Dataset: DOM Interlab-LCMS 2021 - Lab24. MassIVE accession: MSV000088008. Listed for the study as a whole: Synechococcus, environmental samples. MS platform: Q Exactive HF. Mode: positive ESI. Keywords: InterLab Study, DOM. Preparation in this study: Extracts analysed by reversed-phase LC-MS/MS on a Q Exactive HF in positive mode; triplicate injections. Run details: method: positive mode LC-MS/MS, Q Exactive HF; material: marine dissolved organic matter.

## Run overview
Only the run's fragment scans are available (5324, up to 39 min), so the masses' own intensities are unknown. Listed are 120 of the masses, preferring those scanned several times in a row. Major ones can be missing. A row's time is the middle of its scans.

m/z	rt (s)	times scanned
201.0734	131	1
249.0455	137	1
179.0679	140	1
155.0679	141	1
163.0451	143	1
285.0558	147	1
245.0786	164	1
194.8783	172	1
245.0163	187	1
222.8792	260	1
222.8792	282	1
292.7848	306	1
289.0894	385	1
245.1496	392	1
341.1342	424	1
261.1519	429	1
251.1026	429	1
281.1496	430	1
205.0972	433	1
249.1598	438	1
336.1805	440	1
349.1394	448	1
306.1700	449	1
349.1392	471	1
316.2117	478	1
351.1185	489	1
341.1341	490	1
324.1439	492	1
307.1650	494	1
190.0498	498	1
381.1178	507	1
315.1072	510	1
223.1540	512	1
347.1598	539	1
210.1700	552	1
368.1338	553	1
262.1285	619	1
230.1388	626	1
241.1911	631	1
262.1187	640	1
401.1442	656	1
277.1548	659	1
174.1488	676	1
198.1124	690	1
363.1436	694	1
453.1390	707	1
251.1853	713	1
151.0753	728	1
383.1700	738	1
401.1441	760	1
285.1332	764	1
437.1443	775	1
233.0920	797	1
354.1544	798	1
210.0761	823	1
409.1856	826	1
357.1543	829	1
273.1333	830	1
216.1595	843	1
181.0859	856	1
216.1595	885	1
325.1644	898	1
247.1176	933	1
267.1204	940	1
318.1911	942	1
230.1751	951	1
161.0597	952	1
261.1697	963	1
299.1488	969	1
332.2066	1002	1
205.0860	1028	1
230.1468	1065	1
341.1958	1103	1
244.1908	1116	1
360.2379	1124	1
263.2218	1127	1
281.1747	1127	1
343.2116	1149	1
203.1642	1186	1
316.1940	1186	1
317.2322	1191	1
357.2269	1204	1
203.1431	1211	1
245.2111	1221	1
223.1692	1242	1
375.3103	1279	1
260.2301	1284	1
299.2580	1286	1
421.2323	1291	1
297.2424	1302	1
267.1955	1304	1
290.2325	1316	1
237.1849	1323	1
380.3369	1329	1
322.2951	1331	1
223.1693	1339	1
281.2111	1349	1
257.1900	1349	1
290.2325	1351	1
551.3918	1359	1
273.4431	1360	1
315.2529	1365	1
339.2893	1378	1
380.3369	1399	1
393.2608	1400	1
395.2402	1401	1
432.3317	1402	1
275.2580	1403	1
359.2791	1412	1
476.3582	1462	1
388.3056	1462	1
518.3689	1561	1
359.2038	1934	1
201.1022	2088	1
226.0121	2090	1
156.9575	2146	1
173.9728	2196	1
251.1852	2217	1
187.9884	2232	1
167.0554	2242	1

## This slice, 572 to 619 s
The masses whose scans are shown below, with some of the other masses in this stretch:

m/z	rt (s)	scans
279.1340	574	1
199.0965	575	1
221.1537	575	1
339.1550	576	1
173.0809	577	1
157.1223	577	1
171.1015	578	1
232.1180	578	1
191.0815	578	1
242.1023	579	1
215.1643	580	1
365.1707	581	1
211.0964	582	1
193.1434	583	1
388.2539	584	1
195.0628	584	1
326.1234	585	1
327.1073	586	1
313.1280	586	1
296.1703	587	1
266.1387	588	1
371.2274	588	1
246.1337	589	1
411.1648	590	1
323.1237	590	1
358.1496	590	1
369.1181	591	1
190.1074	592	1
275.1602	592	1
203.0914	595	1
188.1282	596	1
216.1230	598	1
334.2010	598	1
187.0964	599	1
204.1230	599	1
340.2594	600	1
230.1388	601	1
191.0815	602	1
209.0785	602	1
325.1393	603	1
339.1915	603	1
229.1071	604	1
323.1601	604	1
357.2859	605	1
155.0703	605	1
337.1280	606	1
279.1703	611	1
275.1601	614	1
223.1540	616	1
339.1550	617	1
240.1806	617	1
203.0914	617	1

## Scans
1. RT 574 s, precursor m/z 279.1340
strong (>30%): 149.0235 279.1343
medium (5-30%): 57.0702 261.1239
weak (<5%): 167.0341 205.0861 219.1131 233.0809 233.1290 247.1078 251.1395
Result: Ion formula C14H19N2O4+; adduct and structure open. Estimated probability 0.99.
Annotated peaks: 57.0702 C4H9+ | 149.0235 C8H5O3+ | 261.1239 C14H17N2O3+ (loss of H2O) | 279.1343 C14H19N2O4+ (precursor)

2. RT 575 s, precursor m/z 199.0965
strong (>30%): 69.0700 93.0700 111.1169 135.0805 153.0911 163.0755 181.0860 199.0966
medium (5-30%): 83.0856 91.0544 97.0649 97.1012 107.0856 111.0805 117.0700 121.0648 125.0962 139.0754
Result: Ion C10H15O4+, likely [M+H]+ of C10H14O4; structure open. Estimated probability 0.86.
Annotated peaks: 69.0700 C5H9+ | 83.0856 C6H11+ | 91.0544 C7H7+ | 93.0700 C7H9+ | 97.0649 C6H9O+ | 97.1012 C7H13+ | 107.0856 C8H11+ (loss of C2H4O4) | 111.0805 C7H11O+ (loss of C3H4O3) | 111.1169 C8H15+ (loss of C2O4) | 117.0700 C9H9+ | 121.0648 C8H9O+ (loss of C2H6O3) | 125.0962 C8H13O+ (loss of C2H2O3) | 135.0805 C9H11O+ (loss of CH2O2 + H2O) | 139.0754 C8H11O2+ (loss of C2H4O2) | 153.0911 C9H13O2+ (loss of CH2O2) | 163.0755 C10H11O2+ (loss of 2 H2O) | 181.0860 C10H13O3+ (loss of H2O) | 199.0966 C10H15O4+ (precursor)

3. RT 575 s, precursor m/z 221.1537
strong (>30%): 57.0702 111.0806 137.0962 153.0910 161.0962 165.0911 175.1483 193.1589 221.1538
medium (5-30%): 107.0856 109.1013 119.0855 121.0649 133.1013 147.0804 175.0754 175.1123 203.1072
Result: Ion formula C14H21O2+; adduct and structure open. Estimated probability 1.00.
Annotated peaks: 57.0702 C4H9+ | 107.0856 C8H11+ | 109.1013 C8H13+ | 111.0806 C7H11O+ | 119.0855 C9H11+ | 121.0649 C8H9O+ | 133.1013 C10H13+ (loss of C4H8O2) | 137.0962 C9H13O+ (loss of C5H8O) | 147.0804 C10H11O+ (loss of C4H10O) | 153.0910 C9H13O2+ (loss of C5H8) | 161.0962 C11H13O+ (loss of C3H8O) | 165.0911 C10H13O2+ (loss of C4H8) | 175.1123 C12H15O+ (loss of C2H6O) | 175.1483 C13H19+ (loss of CH2O2) | 193.1589 C13H21O+ (loss of CO) | 221.1538 C14H21O2+ (precursor)

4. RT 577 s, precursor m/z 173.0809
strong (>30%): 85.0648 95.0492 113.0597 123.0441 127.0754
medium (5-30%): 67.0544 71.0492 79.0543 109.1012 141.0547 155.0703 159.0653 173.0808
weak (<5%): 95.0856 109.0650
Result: Ion formula C8H13O4+; adduct and structure open. Estimated probability 1.00.
Annotated peaks: 67.0544 C5H7+ | 71.0492 C4H7O+ | 79.0543 C6H7+ (loss of C2H6O4) | 85.0648 C5H9O+ (loss of C3H4O3) | 95.0492 C6H7O+ (loss of C2H6O3) | 95.0856 C7H11+ (loss of CH2O4) | 113.0597 C6H9O2+ (loss of C2H4O2) | 123.0441 C7H7O2+ | 127.0754 C7H11O2+ (loss of CH2O2) | 141.0547 C7H9O3+ (loss of CH4O) | 155.0703 C8H11O3+ (loss of H2O) | 159.0653 C7H11O4+ (loss of CH2) | 173.0808 C8H13O4+ (precursor)

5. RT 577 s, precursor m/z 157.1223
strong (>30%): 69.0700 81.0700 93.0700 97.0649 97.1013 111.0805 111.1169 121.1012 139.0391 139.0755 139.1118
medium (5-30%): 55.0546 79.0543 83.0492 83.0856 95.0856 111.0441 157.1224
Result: Ion C9H17O2+, likely [M+H]+ of C9H16O2; structure open. Estimated probability 0.94.
Possible structures for C9H16O2 [M+H]+ (probability): 3% Hept-trans-2-en-1-yl acetate, CCCCC=CCOC(C)=O | 3% hex-2-en-1-yl propanoate, CCCC=CCOC(=O)CC | 3% Delta-nonalactone, CCCCC1CCCC(=O)O1 | 3% Allyl hexanoate, C=CCOC(=O)CCCCC | 88% something else
Annotated peaks: 55.0546 C4H7+ | 69.0700 C5H9+ (loss of C4H8O2) | 79.0543 C6H7+ | 81.0700 C6H9+ (loss of C3H8O2) | 83.0492 C5H7O+ (loss of C4H10O) | 83.0856 C6H11+ (loss of C3H6O2) | 93.0700 C7H9+ | 95.0856 C7H11+ (loss of C2H6O2) | 97.0649 C6H9O+ (loss of C3H8O) | 97.1013 C7H13+ (loss of C2H4O2) | 111.0805 C7H11O+ (loss of C2H6O) | 111.1169 C8H15+ (loss of CH2O2) | 121.1012 C9H13+ (loss of 2 H2O) | 139.1118 C9H15O+ (loss of H2O) | 157.1224 C9H17O2+ (precursor)

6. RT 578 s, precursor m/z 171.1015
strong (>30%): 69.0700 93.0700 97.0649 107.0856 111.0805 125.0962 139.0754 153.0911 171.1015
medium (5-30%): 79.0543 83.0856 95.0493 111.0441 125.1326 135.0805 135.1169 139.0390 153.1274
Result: Ion C9H15O3+, likely [M+H]+ of C9H14O3; structure open. Estimated probability 0.79.
Annotated peaks: 69.0700 C5H9+ | 79.0543 C6H7+ (loss of C3H8O3) | 83.0856 C6H11+ (loss of C3H4O3) | 93.0700 C7H9+ (loss of C2H6O3) | 95.0493 C6H7O+ (loss of C3H8O2) | 97.0649 C6H9O+ (loss of C3H6O2) | 107.0856 C8H11+ (loss of CH2O2 + H2O) | 111.0441 C6H7O2+ (loss of C3H8O) | 111.0805 C7H11O+ (loss of C2H4O2) | 125.0962 C8H13O+ (loss of CH2O2) | 135.0805 C9H11O+ (loss of 2 H2O) | 139.0754 C8H11O2+ (loss of CH4O) | 153.0911 C9H13O2+ (loss of H2O) | 171.1015 C9H15O3+ (precursor)

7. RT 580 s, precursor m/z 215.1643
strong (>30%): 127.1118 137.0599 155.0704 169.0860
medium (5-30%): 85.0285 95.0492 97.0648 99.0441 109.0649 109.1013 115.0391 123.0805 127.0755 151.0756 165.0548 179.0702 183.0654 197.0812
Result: Ion C12H23O3+, likely [M+H]+ of C12H22O3; structure open.

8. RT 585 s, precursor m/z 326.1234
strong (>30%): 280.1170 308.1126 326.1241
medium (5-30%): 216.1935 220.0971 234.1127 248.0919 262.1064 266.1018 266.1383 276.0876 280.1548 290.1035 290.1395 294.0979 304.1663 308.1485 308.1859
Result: Ion C15H20NO7+, likely [M+H]+ of C15H19NO7; structure open. Estimated probability 0.89.
Annotated peaks: 220.0971 C12H14NO3+ | 234.1127 C13H16NO3+ (loss of C2H4O4) | 248.0919 C13H14NO4+ (loss of C2H6O3) | 266.1018 C13H16NO5+ (loss of C2H4O2) | 276.0876 C14H14NO5+ | 290.1035 C15H16NO5+ (loss of 2 H2O) | 294.0979 C14H16NO6+ (loss of CH4O) | 308.1126 C15H18NO6+ (loss of H2O) | 326.1241 C15H20NO7+ (precursor)

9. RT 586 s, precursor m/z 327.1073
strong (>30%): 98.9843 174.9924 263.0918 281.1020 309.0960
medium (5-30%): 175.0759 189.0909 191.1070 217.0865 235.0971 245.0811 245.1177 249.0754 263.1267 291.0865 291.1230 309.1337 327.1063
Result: Ion C15H19O8+, likely [M+H]+ of C15H18O8; structure open. Estimated probability 0.79.
Annotated peaks: 175.0759 C11H11O2+ | 189.0909 C12H13O2+ | 191.1070 C12H15O2+ | 217.0865 C13H13O3+ | 235.0971 C13H15O4+ (loss of C2H4O4) | 245.0811 C14H13O4+ | 249.0754 C13H13O5+ (loss of C2H6O3) | 263.0918 C14H15O5+ (loss of CH2O2 + H2O) | 281.1020 C14H17O6+ (loss of CH2O2) | 291.0865 C15H15O6+ (loss of 2 H2O) | 327.1063 C15H19O8+ (precursor)

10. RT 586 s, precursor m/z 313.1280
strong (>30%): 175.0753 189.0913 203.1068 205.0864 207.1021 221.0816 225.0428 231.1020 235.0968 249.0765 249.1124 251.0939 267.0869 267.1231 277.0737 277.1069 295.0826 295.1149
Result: Ion C15H21O7+, likely [M+H]+ of C15H20O7; structure open. Estimated probability 0.95.
Annotated peaks: 175.0753 C11H11O2+ | 189.0913 C12H13O2+ | 203.1068 C13H15O2+ | 205.0864 C12H13O3+ | 207.1021 C12H15O3+ | 221.0816 C12H13O4+ (loss of C3H8O3) | 231.1020 C14H15O3+ | 235.0968 C13H15O4+ (loss of C2H6O3) | 249.0765 C13H13O5+ | 249.1124 C14H17O4+ (loss of CH2O2 + H2O) | 267.0869 C13H15O6+ (loss of C2H6O) | 267.1231 C14H19O5+ (loss of CH2O2) | 277.1069 C15H17O5+ (loss of 2 H2O)

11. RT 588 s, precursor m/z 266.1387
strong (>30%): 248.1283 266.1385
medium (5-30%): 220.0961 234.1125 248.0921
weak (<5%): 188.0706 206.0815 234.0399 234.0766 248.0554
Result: Ion formula C14H20NO4+; adduct and structure open. Estimated probability 1.00.
Annotated peaks: 206.0815 C11H12NO3+ (loss of C3H8O) | 220.0961 C12H14NO3+ (loss of C2H6O) | 234.1125 C13H16NO3+ (loss of CH4O) | 248.1283 C14H18NO3+ (loss of H2O) | 266.1385 C14H20NO4+ (precursor)

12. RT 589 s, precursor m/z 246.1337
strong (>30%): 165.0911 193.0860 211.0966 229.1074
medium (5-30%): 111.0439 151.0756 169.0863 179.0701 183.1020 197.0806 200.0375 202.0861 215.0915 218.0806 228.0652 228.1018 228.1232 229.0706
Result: Ion C11H20NO5+, likely [M+NH4]+ of C11H16O5; structure open. Estimated probability 0.96.
Annotated peaks: 111.0439 C6H7O2+ | 151.0756 C9H11O2+ | 165.0911 C10H13O2+ | 169.0863 C9H13O3+ (loss of C2H7NO2) | 179.0701 C10H11O3+ | 183.1020 C10H15O3+ (loss of CH5NO2) | 193.0860 C11H13O3+ (loss of 2 H2O + NH3) | 197.0806 C10H13O4+ | 211.0966 C11H15O4+ (loss of H2O + NH3) | 215.0915 C10H15O5+ (loss of CH5N) | 228.1232 C11H18NO4+ (loss of H2O) | 229.1074 C11H17O5+ (loss of NH3)

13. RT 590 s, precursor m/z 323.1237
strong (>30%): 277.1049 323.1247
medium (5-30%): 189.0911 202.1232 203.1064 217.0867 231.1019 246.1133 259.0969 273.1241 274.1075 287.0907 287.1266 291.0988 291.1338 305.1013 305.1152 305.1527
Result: Ion formula C15H19N2O6+; adduct and structure open. This scan alone may not settle the call. Estimated probability 0.93.
Annotated peaks: 189.0911 C12H13O2+ | 202.1232 C13H16NO+ | 203.1064 C13H15O2+ | 217.0867 C13H13O3+ | 231.1019 C14H15O3+ (loss of CH4N2O3) | 246.1133 C14H16NO3+ (loss of CH3NO3) | 291.0988 C14H15N2O5+ (loss of CH4O) | 323.1247 C15H19N2O6+ (precursor)

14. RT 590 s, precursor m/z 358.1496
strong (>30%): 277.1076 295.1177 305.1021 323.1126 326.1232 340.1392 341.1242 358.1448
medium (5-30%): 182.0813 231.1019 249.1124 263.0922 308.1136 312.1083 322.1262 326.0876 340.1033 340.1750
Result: Ion formula C16H24NO8+; adduct and structure open. Estimated probability 0.99.
Annotated peaks: 182.0813 C9H12NO3+ | 231.1019 C14H15O3+ | 249.1124 C14H17O4+ | 263.0922 C14H15O5+ | 277.1076 C15H17O5+ | 295.1177 C15H19O6+ (loss of CH5NO2) | 305.1021 C16H17O6+ (loss of 2 H2O + NH3) | 308.1136 C15H18NO6+ | 312.1083 C14H18NO7+ (loss of C2H6O) | 323.1126 C16H19O7+ (loss of H2O + NH3) | 326.1232 C15H20NO7+ (loss of CH4O) | 340.1392 C16H22NO7+ (loss of H2O) | 341.1242 C16H21O8+ (loss of NH3)

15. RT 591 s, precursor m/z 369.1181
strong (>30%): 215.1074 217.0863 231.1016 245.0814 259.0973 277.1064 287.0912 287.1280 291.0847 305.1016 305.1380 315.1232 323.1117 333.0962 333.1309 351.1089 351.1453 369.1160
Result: Ion C17H21O9+, likely [M+H]+ of C17H20O9; structure open. Estimated probability 0.76.
Annotated peaks: 215.1074 C14H15O2+ | 217.0863 C13H13O3+ | 231.1016 C14H15O3+ | 245.0814 C14H13O4+ | 259.0973 C15H15O4+ | 277.1064 C15H17O5+ (loss of C2H4O4) | 287.0912 C16H15O5+ | 305.1016 C16H17O6+ (loss of CH2O2 + H2O) | 333.0962 C17H17O7+ (loss of 2 H2O) | 369.1160 C17H21O9+ (precursor)

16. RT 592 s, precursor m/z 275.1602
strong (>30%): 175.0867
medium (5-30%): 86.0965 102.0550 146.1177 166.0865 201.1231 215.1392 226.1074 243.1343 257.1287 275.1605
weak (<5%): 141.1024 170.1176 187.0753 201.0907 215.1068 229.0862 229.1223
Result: Ion C12H23N2O5+, likely [M+H]+ of C12H22N2O5; structure open. Estimated probability 0.99.
Annotated peaks: 86.0965 C5H12N+ | 102.0550 C4H8NO2+ | 146.1177 C7H16NO2+ | 166.0865 C9H12NO2+ | 175.0867 C10H11N2O+ | 201.1231 C9H17N2O3+ (loss of C3H6O2) | 215.1392 C10H19N2O3+ (loss of C2H4O2) | 226.1074 C11H16NO4+ | 243.1343 C11H19N2O4+ (loss of CH4O) | 275.1605 C12H23N2O5+ (precursor)

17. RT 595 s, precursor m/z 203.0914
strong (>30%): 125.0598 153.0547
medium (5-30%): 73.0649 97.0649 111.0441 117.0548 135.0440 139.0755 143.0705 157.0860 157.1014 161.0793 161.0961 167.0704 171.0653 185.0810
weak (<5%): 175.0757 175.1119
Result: Ion C9H15O5+, likely [M+H]+ of C9H14O5; structure open. Estimated probability 0.75.
Annotated peaks: 73.0649 C4H9O+ | 97.0649 C6H9O+ | 111.0441 C6H7O2+ (loss of C3H8O3) | 117.0548 C5H9O3+ (loss of C4H6O2) | 125.0598 C7H9O2+ (loss of C2H6O3) | 135.0440 C8H7O2+ | 139.0755 C8H11O2+ (loss of CH2O2 + H2O) | 143.0705 C7H11O3+ (loss of C2H4O2) | 153.0547 C8H9O3+ | 157.0860 C8H13O3+ (loss of CH2O2) | 167.0704 C9H11O3+ (loss of 2 H2O) | 171.0653 C8H11O4+ (loss of CH4O) | 185.0810 C9H13O4+ (loss of H2O)

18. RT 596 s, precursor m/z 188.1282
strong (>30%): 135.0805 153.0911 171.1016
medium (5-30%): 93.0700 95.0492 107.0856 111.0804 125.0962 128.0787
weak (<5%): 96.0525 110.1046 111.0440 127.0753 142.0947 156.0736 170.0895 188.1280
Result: Ion C9H18NO3+, likely [M+NH4]+ of C9H14O3; structure open. Estimated probability 0.95. Likely class: Lactones.
Possible structures for C9H14O3 [M+NH4]+ (probability): 22% 5-(4-oxopentyl)oxolan-2-one, CC(=O)CCCC1CCC(=O)O1 | 4% 6-(3-oxobutyl)oxan-2-one, CC(=O)CCC1CCCC(=O)O1 | 74% something else
Annotated peaks: 93.0700 C7H9+ | 95.0492 C6H7O+ | 107.0856 C8H11+ | 111.0804 C7H11O+ (loss of C2H7NO2) | 125.0962 C8H13O+ (loss of CH5NO2) | 135.0805 C9H11O+ (loss of 2 H2O + NH3) | 153.0911 C9H13O2+ (loss of H2O + NH3) | 171.1016 C9H15O3+ (loss of NH3) | 188.1280 C9H18NO3+ (precursor)

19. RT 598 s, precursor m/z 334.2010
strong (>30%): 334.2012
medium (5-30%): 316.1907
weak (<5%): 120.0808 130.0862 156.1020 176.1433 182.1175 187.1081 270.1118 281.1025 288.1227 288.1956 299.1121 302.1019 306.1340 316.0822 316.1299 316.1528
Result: Ion formula C19H28NO4+; adduct and structure open. Estimated probability 0.92.
Annotated peaks: 120.0808 C8H10N+ | 130.0862 C6H12NO2+ | 156.1020 C8H14NO2+ | 176.1433 C12H18N+ | 182.1175 C10H16NO2+ | 288.1956 C18H26NO2+ (loss of CH2O2) | 316.1907 C19H26NO3+ (loss of H2O) | 334.2012 C19H28NO4+ (precursor)

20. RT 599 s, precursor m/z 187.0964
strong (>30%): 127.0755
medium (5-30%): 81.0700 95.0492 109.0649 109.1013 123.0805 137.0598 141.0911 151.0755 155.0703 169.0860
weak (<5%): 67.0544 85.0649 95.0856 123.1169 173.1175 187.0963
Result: Ion formula C9H15O4+; adduct and structure open. Estimated probability 1.00.
Annotated peaks: 81.0700 C6H9+ | 85.0649 C5H9O+ | 95.0492 C6H7O+ (loss of C3H8O3) | 95.0856 C7H11+ (loss of C2H4O4) | 109.0649 C7H9O+ (loss of C2H6O3) | 109.1013 C8H13+ (loss of CH2O4) | 123.0805 C8H11O+ (loss of CH2O2 + H2O) | 127.0755 C7H11O2+ (loss of C2H4O2) | 137.0598 C8H9O2+ | 141.0911 C8H13O2+ (loss of CH2O2) | 151.0755 C9H11O2+ (loss of 2 H2O) | 155.0703 C8H11O3+ (loss of CH4O) | 169.0860 C9H13O3+ (loss of H2O) | 187.0963 C9H15O4+ (precursor)

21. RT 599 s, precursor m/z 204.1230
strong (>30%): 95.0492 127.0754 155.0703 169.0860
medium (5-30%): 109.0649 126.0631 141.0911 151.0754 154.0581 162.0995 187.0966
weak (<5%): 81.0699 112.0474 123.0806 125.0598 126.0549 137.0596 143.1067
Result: Ion formula C9H18NO4+; adduct and structure open. Estimated probability 1.00.
Annotated peaks: 95.0492 C6H7O+ | 109.0649 C7H9O+ | 123.0806 C8H11O+ | 125.0598 C7H9O2+ | 127.0754 C7H11O2+ (loss of C2H7NO2) | 141.0911 C8H13O2+ (loss of CH5NO2) | 151.0754 C9H11O2+ (loss of 2 H2O + NH3) | 155.0703 C8H11O3+ | 169.0860 C9H13O3+ (loss of H2O + NH3) | 187.0966 C9H15O4+ (loss of NH3)

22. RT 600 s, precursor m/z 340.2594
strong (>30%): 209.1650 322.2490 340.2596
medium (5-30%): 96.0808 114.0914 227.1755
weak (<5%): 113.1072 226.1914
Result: Likely O=C1CCCCCNC(=O)CCCCCNC(=O)CCCCCN1 (C18H33N3O3, [M+H]+). Estimated probability 0.74.
Possible structures for C18H33N3O3 [M+H]+ (probability): 74% O=C1CCCCCNC(=O)CCCCCNC(=O)CCCCCN1 | 26% something else
Annotated peaks: 96.0808 C6H10N+ | 114.0914 C6H12NO+ | 209.1650 C12H21N2O+ | 226.1914 C12H24N3O+ | 227.1755 C12H23N2O2+ | 322.2490 C18H32N3O2+ (loss of H2O) | 340.2596 C18H34N3O3+ (precursor)

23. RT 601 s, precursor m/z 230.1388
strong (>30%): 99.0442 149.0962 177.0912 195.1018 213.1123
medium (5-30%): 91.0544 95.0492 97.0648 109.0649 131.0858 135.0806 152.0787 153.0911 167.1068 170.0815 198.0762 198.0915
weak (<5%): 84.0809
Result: Ion formula C11H20NO4+; adduct and structure open. Estimated probability 1.00.
Annotated peaks: 91.0544 C7H7+ | 95.0492 C6H7O+ | 97.0648 C6H9O+ | 99.0442 C5H7O2+ | 109.0649 C7H9O+ | 131.0858 C10H11+ | 135.0806 C9H11O+ | 149.0962 C10H13O+ | 153.0911 C9H13O2+ (loss of C2H7NO2) | 167.1068 C10H15O2+ (loss of CH5NO2) | 170.0815 C8H12NO3+ (loss of C3H8O) | 177.0912 C11H13O2+ (loss of 2 H2O + NH3) | 195.1018 C11H15O3+ (loss of H2O + NH3) | 213.1123 C11H17O4+ (loss of NH3)

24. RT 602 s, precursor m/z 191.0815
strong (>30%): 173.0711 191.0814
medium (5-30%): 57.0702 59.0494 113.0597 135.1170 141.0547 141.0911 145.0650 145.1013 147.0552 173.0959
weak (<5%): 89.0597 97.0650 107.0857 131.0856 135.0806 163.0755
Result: Ion formula C10H11N2O2+; adduct and structure open. Estimated probability 1.00.
Annotated peaks: 59.0494 C3H7O+ | 113.0597 C6H9O2+ (loss of C4H2N2) | 135.0806 C9H11O+ (loss of CN2O) | 147.0552 C8H7N2O+ (loss of C2H4O) | 173.0711 C10H9N2O+ (loss of H2O) | 191.0814 C10H11N2O2+ (precursor)

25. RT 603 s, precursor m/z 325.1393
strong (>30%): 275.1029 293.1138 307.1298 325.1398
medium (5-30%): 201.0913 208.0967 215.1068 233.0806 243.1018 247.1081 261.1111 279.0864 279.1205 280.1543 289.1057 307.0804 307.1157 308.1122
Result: Ion formula probably C15H21N2O6+. Estimated probability 0.59.
Annotated peaks: 201.0913 C13H13O2+ | 208.0967 C11H14NO3+ | 215.1068 C14H15O2+ | 233.0806 C13H13O4+ (loss of C2H8N2O2) | 247.1081 C13H15N2O3+ (loss of C2H6O3) | 275.1029 C14H15N2O4+ | 279.0864 C14H15O6+ (loss of CH6N2) | 293.1138 C14H17N2O5+ (loss of CH4O) | 307.1298 C15H19N2O5+ (loss of H2O) | 308.1122 C15H18NO6+ (loss of NH3) | 325.1398 C15H21N2O6+ (precursor)

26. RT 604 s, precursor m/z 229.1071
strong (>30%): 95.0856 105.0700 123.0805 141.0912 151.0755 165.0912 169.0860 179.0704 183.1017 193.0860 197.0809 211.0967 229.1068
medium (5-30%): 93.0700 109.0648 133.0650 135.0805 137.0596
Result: Ion C11H17O5+, likely [M+H]+ of C11H16O5; structure open. Estimated probability 0.98.
Annotated peaks: 93.0700 C7H9+ | 95.0856 C7H11+ | 105.0700 C8H9+ | 109.0648 C7H9O+ | 123.0805 C8H11O+ | 133.0650 C9H9O+ | 135.0805 C9H11O+ (loss of C2H6O4) | 137.0596 C8H9O2+ (loss of C3H8O3) | 141.0912 C8H13O2+ (loss of C3H4O3) | 151.0755 C9H11O2+ (loss of C2H6O3) | 165.0912 C10H13O2+ (loss of CH2O2 + H2O) | 169.0860 C9H13O3+ (loss of C2H4O2) | 179.0704 C10H11O3+ | 183.1017 C10H15O3+ (loss of CH2O2) | 193.0860 C11H13O3+ (loss of 2 H2O) | 197.0809 C10H13O4+ (loss of CH4O) | 211.0967 C11H15O4+ (loss of H2O) | 229.1068 C11H17O5+ (precursor)

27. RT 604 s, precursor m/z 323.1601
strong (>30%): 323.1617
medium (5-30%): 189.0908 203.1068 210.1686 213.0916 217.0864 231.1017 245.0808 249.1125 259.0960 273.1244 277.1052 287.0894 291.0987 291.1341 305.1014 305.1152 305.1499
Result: Ion formula probably C16H23N2O5+. Estimated probability 0.52.
Annotated peaks: 189.0908 C12H13O2+ | 203.1068 C13H15O2+ | 213.0916 C14H13O2+ | 217.0864 C13H13O3+ | 231.1017 C14H15O3+ (loss of C2H8N2O2) | 245.0808 C14H13O4+ | 249.1125 C14H17O4+ (loss of C2H6N2O) | 259.0960 C15H15O4+ | 273.1244 C15H17N2O3+ | 291.1341 C15H19N2O4+ (loss of CH4O) | 305.1499 C16H21N2O4+ (loss of H2O) | 323.1617 C16H23N2O5+ (precursor)

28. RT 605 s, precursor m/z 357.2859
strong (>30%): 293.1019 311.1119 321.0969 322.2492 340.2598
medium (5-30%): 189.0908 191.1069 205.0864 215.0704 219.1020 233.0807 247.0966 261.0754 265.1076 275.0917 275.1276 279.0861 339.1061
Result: Comes out with scan 22, and the two masses fit one molecule, C18H33N3O3, as [M+H]+ there and [M+NH4]+ here. From this scan alone: Precursor loses NH3 to 340.2598, H2O + NH3 to 322.2492. Formula: undetermined. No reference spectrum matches.

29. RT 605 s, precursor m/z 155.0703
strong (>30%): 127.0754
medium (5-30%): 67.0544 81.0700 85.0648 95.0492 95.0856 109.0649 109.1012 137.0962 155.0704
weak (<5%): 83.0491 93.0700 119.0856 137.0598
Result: Ion formula C8H11O3+; adduct and structure open. May be an in-source fragment. Estimated probability 1.00.
Annotated peaks: 67.0544 C5H7+ (loss of C3H4O3) | 81.0700 C6H9+ (loss of C2H2O3) | 85.0648 C5H9O+ (loss of C3H2O2) | 95.0492 C6H7O+ (loss of C2H4O2) | 109.0649 C7H9O+ (loss of CH2O2) | 127.0754 C7H11O2+ (loss of CO) | 155.0704 C8H11O3+ (precursor)

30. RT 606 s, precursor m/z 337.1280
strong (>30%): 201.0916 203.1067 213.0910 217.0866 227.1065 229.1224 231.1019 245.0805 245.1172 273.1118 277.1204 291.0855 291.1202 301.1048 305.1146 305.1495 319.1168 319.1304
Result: Ion formula C17H21O7+; adduct and structure open. Estimated probability 0.99.
Annotated peaks: 201.0916 C13H13O2+ | 203.1067 C13H15O2+ | 213.0910 C14H13O2+ | 217.0866 C13H13O3+ | 227.1065 C15H15O2+ | 229.1224 C15H17O2+ | 231.1019 C14H15O3+ | 245.0805 C14H13O4+ (loss of C3H8O3) | 245.1172 C15H17O3+ (loss of C2H4O4) | 273.1118 C16H17O4+ (loss of CH2O2 + H2O)

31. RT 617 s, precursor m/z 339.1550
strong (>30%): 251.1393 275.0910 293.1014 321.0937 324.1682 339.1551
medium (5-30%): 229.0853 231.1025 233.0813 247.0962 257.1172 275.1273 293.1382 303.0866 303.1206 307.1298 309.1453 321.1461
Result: Ion formula probably C16H23N2O6+. Estimated probability 0.56.
Annotated peaks: 229.0853 C14H13O3+ | 231.1025 C14H15O3+ | 233.0813 C13H13O4+ | 247.0962 C14H15O4+ (loss of C2H8N2O2) | 251.1393 C13H19N2O3+ (loss of C3H4O3) | 275.0910 C15H15O5+ | 293.1014 C15H17O6+ (loss of CH6N2) | 307.1298 C15H19N2O5+ (loss of CH4O) | 309.1453 C15H21N2O5+ (loss of CH2O) | 339.1551 C16H23N2O6+ (precursor)

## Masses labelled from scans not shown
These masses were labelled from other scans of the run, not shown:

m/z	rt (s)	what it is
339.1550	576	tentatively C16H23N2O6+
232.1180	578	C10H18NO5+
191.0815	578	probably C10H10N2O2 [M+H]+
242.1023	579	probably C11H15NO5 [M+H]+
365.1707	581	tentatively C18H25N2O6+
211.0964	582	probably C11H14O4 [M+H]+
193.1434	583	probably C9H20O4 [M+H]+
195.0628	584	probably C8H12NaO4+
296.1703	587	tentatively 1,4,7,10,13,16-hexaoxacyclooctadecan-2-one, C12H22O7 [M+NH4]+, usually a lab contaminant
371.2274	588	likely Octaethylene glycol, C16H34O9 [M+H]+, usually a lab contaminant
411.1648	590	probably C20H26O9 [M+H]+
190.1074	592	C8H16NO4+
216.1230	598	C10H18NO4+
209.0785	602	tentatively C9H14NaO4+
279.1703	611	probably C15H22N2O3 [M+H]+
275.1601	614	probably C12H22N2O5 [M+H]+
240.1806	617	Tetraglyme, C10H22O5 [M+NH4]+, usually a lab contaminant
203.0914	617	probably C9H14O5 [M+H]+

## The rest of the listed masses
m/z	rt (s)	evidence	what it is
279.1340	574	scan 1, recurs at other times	C14H19N2O4+ (perhaps background, or a peak's tail)
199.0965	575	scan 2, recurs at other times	probably C10H14O4 [M+H]+ (perhaps background, or a peak's tail)
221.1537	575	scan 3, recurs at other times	C14H21O2+ (perhaps background, or a peak's tail)
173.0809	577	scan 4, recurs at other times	C8H13O4+ (perhaps background, or a peak's tail)
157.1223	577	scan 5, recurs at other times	probably C9H16O2 [M+H]+ (perhaps background, or a peak's tail)
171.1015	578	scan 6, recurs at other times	probably C9H14O3 [M+H]+ (perhaps background, or a peak's tail)
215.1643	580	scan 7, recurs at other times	probably C12H22O3 [M+H]+ (perhaps background, or a peak's tail)
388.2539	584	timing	probably [M+NH4]+ of the molecule that gives 371.2274 (likely Octaethylene glycol), usually a lab contaminant
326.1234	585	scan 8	probably C15H19NO7 [M+H]+
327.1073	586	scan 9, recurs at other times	probably C15H18O8 [M+H]+ (perhaps background, or a peak's tail)
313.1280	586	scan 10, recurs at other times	probably C15H20O7 [M+H]+ (perhaps background, or a peak's tail)
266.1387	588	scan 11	C14H20NO4+
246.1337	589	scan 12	probably C11H16O5 [M+NH4]+
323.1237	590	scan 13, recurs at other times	probably C15H19N2O6+ (perhaps background, or a peak's tail)
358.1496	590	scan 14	C16H24NO8+
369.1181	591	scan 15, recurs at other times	probably C17H20O9 [M+H]+ (perhaps background, or a peak's tail)
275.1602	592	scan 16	probably C12H22N2O5 [M+H]+
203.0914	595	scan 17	probably C9H14O5 [M+H]+
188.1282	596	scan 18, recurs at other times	probably C9H14O3 [M+NH4]+ (perhaps background, or a peak's tail)
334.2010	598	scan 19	C19H28NO4+
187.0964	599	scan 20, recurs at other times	C9H15O4+ (perhaps background, or a peak's tail)
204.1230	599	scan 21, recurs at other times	C9H18NO4+ (perhaps background, or a peak's tail)
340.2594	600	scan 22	likely O=C1CCCCCNC(=O)CCCCCNC(=O)CCCCCN1, C18H33N3O3 [M+H]+, usually a lab contaminant
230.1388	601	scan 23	C11H20NO4+
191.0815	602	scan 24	C10H11N2O2+
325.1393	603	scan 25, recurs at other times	tentatively C15H21N2O6+ (perhaps background, or a peak's tail)
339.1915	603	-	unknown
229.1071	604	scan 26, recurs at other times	probably C11H16O5 [M+H]+ (perhaps background, or a peak's tail)
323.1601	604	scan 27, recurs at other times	tentatively C16H23N2O5+ (perhaps background, or a peak's tail)
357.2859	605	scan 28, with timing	probably [M+NH4]+ of the molecule that gives 340.2594 (likely O=C1CCCCCNC(=O)CCCCCNC(=O)CCCCCN1), usually a lab contaminant
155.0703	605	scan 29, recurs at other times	C8H11O3+ (perhaps background, or a peak's tail)
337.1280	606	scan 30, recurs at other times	C17H21O7+ (perhaps background, or a peak's tail)
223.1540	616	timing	probably [M+H]+ of the molecule that gives 240.1806 (Tetraglyme), usually a lab contaminant
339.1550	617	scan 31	tentatively C16H23N2O6+

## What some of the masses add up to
- At 588 s, 2 masses probably come from one molecule, likely Octaethylene glycol (C16H34O9), usually a lab contaminant: 371.2274 [M+H]+ and 388.2539 [M+NH4]+.
- At 600 s, 2 masses probably come from one molecule, likely O=C1CCCCCNC(=O)CCCCCNC(=O)CCCCCN1 (C18H33N3O3), usually a lab contaminant: 340.2594 [M+H]+ and 357.2859 [M+NH4]+.
- At 617 s, 2 masses probably come from one molecule, Tetraglyme (C10H22O5), usually a lab contaminant: 240.1806 [M+NH4]+ and 223.1540 [M+H]+.